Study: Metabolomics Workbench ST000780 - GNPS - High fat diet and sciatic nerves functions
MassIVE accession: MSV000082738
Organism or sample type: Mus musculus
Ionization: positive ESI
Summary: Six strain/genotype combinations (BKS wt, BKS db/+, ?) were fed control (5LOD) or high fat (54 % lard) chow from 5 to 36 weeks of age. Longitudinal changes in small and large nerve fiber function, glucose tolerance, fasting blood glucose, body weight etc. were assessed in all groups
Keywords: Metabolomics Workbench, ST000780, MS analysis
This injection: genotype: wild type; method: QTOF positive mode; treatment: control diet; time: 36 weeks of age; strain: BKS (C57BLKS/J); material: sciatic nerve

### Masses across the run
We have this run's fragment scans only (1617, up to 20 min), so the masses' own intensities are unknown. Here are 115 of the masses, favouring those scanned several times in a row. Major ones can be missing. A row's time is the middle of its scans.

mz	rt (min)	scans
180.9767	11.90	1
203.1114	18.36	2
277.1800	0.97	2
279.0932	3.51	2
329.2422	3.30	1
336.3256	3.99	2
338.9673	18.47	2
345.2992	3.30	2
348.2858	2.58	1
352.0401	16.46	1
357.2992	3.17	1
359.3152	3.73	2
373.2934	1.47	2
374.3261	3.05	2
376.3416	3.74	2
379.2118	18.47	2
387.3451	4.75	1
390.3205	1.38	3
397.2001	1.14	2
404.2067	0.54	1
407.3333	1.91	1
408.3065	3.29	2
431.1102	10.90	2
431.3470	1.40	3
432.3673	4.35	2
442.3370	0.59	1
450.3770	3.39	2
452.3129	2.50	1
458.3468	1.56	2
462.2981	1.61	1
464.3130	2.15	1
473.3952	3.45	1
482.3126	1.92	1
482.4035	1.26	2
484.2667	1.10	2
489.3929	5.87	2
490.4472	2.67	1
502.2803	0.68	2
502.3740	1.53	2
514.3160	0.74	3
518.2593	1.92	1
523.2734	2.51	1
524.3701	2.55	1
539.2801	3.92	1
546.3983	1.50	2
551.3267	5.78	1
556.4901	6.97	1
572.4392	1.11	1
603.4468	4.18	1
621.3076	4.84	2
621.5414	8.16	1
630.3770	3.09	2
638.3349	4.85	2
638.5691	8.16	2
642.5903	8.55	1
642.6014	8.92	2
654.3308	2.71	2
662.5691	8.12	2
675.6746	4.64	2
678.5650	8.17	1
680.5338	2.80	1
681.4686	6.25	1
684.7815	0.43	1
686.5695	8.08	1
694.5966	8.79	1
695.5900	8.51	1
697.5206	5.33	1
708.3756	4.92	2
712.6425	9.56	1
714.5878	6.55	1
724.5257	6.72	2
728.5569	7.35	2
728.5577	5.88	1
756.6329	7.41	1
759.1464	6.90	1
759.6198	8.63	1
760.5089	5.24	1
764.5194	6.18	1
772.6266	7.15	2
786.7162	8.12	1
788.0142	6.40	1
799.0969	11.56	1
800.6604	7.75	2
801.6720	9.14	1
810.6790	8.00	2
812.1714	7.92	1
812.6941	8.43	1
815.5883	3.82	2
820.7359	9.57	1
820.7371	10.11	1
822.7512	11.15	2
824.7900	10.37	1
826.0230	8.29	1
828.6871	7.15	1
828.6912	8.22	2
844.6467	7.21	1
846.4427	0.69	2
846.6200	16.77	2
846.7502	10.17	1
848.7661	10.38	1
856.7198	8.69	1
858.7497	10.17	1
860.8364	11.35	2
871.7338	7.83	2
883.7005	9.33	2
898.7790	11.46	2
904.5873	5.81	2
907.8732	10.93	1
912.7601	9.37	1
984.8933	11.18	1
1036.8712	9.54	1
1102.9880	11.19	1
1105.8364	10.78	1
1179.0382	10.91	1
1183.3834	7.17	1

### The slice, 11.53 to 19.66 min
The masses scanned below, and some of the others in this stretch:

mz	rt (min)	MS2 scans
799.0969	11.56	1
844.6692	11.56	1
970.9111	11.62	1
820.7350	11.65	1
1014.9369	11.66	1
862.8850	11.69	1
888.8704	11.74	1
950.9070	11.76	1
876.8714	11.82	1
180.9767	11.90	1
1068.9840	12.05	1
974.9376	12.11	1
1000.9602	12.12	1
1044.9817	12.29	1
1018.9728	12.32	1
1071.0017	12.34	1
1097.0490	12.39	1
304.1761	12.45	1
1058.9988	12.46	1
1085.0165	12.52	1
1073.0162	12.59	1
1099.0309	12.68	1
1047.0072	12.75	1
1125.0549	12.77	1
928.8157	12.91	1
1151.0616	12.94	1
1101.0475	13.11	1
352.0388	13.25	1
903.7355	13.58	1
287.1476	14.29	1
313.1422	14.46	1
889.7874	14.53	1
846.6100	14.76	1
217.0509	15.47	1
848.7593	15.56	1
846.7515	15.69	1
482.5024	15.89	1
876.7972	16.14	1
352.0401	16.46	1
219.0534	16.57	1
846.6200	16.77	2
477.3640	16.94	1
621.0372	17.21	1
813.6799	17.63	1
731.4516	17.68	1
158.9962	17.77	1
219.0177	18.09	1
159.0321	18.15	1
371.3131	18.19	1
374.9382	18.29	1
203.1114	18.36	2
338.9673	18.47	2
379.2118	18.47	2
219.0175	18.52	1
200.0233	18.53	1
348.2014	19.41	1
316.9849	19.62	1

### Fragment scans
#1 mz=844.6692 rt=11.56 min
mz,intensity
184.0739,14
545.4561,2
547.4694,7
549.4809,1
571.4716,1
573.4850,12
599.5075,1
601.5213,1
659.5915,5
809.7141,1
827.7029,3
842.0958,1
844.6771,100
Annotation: Tentative composition C48H95NO8P+. Estimated probability 0.59.
Peaks:
- 844.6771: C48H95NO8P+ (precursor)
- 547.4694: C35H63O4+
- 184.0739: C5H15NO4P+

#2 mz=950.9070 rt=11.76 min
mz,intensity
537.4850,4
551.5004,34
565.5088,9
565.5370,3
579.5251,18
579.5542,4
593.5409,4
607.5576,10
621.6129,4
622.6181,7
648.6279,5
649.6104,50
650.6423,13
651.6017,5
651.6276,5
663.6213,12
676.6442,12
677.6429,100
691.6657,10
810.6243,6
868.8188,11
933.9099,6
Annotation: Lipid: TG 57:0 (C60H116O6, [M+NH4]+). Only the total of carbons and double bonds is known.
Peaks:
- 691.6657: C45H87O4+
- 677.6429: C44H85O4+
- 651.6276: C42H83O4+
- 650.6423: C42H84NO3+
- 649.6104: C42H81O4+
- 648.6279: C42H82NO3+
- 622.6181: C40H80NO3+
- 551.5004: C35H67O4+

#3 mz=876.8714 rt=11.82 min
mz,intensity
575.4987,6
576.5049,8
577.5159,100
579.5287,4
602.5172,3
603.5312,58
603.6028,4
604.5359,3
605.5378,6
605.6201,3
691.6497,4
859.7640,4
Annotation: Tentative composition C57H114NO4+. Another ion of the same compound would help confirm this. Much of the strong signal is not assigned to this ion.

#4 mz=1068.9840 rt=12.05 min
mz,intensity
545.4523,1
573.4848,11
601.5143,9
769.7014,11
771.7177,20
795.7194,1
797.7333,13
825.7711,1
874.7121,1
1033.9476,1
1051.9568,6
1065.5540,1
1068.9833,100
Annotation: The ion is C69H130NO6+.

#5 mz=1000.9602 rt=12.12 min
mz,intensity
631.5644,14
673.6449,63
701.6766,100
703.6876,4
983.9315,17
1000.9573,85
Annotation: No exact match. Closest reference: TG O-58:2 ([M+NH4]+ 946.9161), shifted by +54.0470 (+C4H6). Formula C65H122O5, [M+NH4]+. The scaffold is a hypothesis.
Peaks:
- 1000.9573: C65H126NO5+ (precursor)
- 983.9315: C65H123O5+ loss of NH3
- 631.5644: C41H75O4+

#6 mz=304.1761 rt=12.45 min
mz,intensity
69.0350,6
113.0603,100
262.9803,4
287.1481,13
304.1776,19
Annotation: [M+NH4]+ of C14H22O6; a weak lead is C=C(C)C(=O)OCCOCCOCCOC(=O)C(=C)C or something close to it. Estimated probability 0.52. Class: Carboxylic acids and derivatives.
Structure candidates for C14H22O6 [M+NH4]+, most likely first:
- C=C(C)C(=O)OCCOCCOCCOC(=O)C(=C)C: 47%
- not listed: 53%
Peaks:
- 304.1776: C14H26NO6+ (precursor)
- 287.1481: C14H23O6+ loss of NH3
- 113.0603: C6H9O2+

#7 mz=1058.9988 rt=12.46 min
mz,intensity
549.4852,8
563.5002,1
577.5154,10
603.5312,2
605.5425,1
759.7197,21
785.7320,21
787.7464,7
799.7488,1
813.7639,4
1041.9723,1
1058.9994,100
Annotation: Tentative composition C68H132NO6+. Estimated probability 0.81.
Peaks:
- 1058.9994: C68H132NO6+ (precursor)
- 1041.9723: C68H129O6+ loss of NH3
- 813.7639: C53H99NO4+•
- 787.7464: C51H97NO4+•
- 785.7320: C51H95NO4+•
- 759.7197: C50H95O4+
- 603.5312: C39H71O4+

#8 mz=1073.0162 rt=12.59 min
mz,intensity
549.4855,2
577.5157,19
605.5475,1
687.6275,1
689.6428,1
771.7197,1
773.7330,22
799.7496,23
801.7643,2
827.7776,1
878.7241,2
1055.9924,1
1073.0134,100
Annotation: Tentative composition C69H134NO6+.

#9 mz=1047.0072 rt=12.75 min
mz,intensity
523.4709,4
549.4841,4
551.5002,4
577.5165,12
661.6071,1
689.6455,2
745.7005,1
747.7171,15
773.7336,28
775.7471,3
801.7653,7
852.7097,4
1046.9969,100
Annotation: Ion C67H132NO6+, likely [M+NH4]+ of C67H128O6; structure open. Estimated probability 0.79.
Peaks:
- 1046.9969: C67H132NO6+ (precursor)
- 801.7653: C53H101O4+
- 773.7336: C51H97O4+
- 689.6455: C45H85O4+
- 577.5165: C37H69O4+

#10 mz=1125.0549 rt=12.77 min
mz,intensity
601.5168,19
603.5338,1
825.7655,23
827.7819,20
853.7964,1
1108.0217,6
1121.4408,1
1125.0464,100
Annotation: Tentative composition C73H138NO6+.
Peaks:
- 1125.0464: C73H138NO6+ (precursor)
- 1108.0217: C73H135O6+ loss of NH3
- 853.7964: C57H105O4+
- 827.7819: C55H103O4+
- 825.7655: C55H101O4+

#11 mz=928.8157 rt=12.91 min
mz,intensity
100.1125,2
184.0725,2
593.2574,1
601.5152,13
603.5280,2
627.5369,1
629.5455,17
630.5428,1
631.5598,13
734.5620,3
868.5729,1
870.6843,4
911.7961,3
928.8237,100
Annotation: Losses from the precursor: NH3 to 911.7961. Fragments with one fitting formula: 100.1125 C6H14N+.

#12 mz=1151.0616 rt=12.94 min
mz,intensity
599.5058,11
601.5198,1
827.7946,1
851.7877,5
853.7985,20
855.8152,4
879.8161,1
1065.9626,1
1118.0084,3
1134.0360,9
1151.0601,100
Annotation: Tentative composition C75H140NO6+.
Peaks:
- 1151.0601: C75H140NO6+ (precursor)
- 1134.0360: C75H137O6+ loss of NH3
- 879.8161: C59H107O4+
- 855.8152: C57H107O4+
- 853.7985: C57H105O4+
- 851.7877: C57H103O4+

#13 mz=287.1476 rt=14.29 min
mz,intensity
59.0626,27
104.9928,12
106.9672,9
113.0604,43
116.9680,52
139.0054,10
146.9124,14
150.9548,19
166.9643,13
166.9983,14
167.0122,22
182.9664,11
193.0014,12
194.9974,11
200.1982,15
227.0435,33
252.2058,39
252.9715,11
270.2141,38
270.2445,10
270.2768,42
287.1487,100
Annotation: Tentative composition C14H23O6+. The call may need more than this one scan.

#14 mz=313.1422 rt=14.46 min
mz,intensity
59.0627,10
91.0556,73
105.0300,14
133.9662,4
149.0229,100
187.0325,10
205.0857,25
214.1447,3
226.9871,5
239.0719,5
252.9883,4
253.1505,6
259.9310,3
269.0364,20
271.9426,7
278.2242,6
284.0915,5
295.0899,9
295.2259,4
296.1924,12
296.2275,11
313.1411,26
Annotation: Tentative composition C19H21O4+. The call may need more than this one scan.

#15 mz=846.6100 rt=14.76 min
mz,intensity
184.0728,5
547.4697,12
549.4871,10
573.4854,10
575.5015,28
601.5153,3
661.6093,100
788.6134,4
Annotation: Tentative composition C46H89NO10P+. Estimated probability 0.89. Class: Glycerophospholipids.
Peaks:
- 788.6134: C44H87NO8P+ loss of C2H2O2
- 575.5015: C37H67O4+
- 573.4854: C37H65O4+
- 549.4871: C35H65O4+
- 547.4697: C35H63O4+
- 184.0728: C5H15NO4P+

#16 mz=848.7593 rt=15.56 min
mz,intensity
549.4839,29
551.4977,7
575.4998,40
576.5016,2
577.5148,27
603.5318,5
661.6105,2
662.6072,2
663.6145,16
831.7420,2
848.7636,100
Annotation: Tentative composition C53H100NO6+. What was isolated is the M+2 isotope of that ion.

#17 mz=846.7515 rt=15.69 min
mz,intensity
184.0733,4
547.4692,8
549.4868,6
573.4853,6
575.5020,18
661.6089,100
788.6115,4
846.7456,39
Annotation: The ion is C53H100NO6+.

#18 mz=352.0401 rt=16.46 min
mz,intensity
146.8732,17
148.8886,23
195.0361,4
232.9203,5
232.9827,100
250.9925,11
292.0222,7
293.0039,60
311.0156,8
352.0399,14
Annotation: Tentative formulas, best first: C14H14N3O4S2+, score 0.40.

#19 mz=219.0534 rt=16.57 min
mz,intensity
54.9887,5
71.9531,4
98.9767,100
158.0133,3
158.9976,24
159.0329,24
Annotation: Likely metal adduct ion. Estimated probability 0.60.

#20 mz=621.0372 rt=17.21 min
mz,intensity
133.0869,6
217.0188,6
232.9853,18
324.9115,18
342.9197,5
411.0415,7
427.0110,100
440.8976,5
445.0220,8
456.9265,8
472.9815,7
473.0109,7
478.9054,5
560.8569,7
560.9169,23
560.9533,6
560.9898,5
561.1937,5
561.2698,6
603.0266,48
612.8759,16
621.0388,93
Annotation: Losses from the precursor: H2O to 603.0266. Fragments with one fitting formula: 133.0869 C6H13O3+.

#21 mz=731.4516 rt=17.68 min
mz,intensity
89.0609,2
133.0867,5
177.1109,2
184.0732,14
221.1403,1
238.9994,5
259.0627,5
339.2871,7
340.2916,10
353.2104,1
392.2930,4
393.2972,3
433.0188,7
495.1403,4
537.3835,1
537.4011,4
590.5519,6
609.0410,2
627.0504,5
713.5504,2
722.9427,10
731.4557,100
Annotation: Fragments with one fitting formula: 133.0867 C6H13O3+, 89.0609 C4H9O2+. Often a marker: 133.0867 (polyethylene glycol unit); isomers are possible.

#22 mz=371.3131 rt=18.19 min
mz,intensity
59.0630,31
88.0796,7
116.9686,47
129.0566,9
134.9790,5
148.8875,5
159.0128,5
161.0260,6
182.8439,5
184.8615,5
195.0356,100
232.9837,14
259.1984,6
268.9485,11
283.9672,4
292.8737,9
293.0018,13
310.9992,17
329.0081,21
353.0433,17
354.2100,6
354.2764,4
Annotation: Tentative composition C22H43O4+. The call may need more than this one scan. Much of the strong signal is not assigned to this ion.

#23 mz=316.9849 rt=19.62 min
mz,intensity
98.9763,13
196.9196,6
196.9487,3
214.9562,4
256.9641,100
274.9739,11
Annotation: Likely inorganic or metal-containing ion. Estimated probability 0.80.

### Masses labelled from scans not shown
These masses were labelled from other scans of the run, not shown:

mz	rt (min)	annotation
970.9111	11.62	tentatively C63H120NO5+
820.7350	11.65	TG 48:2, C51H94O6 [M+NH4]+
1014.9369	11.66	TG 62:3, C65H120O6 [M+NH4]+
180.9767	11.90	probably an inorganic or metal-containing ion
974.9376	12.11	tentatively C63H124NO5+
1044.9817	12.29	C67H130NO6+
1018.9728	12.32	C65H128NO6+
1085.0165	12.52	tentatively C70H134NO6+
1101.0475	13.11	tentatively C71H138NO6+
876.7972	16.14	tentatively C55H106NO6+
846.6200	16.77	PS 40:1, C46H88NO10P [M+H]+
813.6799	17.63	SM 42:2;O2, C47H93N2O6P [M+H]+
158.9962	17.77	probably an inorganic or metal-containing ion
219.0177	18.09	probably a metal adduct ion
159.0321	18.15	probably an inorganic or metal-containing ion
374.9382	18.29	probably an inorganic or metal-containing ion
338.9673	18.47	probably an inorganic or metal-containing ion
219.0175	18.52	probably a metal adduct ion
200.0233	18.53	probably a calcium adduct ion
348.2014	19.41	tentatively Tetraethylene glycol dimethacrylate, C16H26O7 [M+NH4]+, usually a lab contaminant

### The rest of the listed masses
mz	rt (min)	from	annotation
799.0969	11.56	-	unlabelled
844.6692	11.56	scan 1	tentatively C48H95NO8P+
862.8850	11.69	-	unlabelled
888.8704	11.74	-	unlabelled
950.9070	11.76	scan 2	TG 57:0, C60H116O6 [M+NH4]+
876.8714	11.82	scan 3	tentatively C57H114NO4+ (the spectrum may be mixed)
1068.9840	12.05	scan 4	probably C69H130NO6+
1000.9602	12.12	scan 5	probably C65H122O5 [M+NH4]+
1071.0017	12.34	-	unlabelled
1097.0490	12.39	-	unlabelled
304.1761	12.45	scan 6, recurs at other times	tentatively C=C(C)C(=O)OCCOCCOCCOC(=O)C(=C)C or an isomer, C14H22O6 [M+NH4]+, usually a lab contaminant (perhaps background, or a peak's tail)
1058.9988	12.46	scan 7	tentatively C68H132NO6+
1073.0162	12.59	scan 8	tentatively C69H134NO6+
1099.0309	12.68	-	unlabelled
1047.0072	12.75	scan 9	probably C67H128O6 [M+NH4]+
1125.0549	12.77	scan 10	tentatively C73H138NO6+
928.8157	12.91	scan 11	unlabelled
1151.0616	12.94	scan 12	tentatively C75H140NO6+
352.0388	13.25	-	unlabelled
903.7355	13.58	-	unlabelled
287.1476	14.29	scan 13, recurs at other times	tentatively C14H23O6+ (perhaps background, or a peak's tail)
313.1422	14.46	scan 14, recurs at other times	tentatively C19H21O4+ (perhaps background, or a peak's tail)
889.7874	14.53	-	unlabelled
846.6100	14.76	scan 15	tentatively C46H89NO10P+
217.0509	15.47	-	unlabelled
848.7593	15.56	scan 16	perhaps an isotope peak of C53H100NO6+
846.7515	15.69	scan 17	probably C53H100NO6+
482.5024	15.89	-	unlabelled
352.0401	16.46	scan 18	unlabelled
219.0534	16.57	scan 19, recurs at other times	probably a metal adduct ion (perhaps background, or a peak's tail)
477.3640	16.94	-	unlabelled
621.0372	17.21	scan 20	unlabelled
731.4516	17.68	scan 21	unlabelled
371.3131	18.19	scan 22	tentatively C22H43O4+ (the spectrum may be mixed)
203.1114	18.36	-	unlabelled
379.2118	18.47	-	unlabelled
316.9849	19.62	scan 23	probably an inorganic or metal-containing ion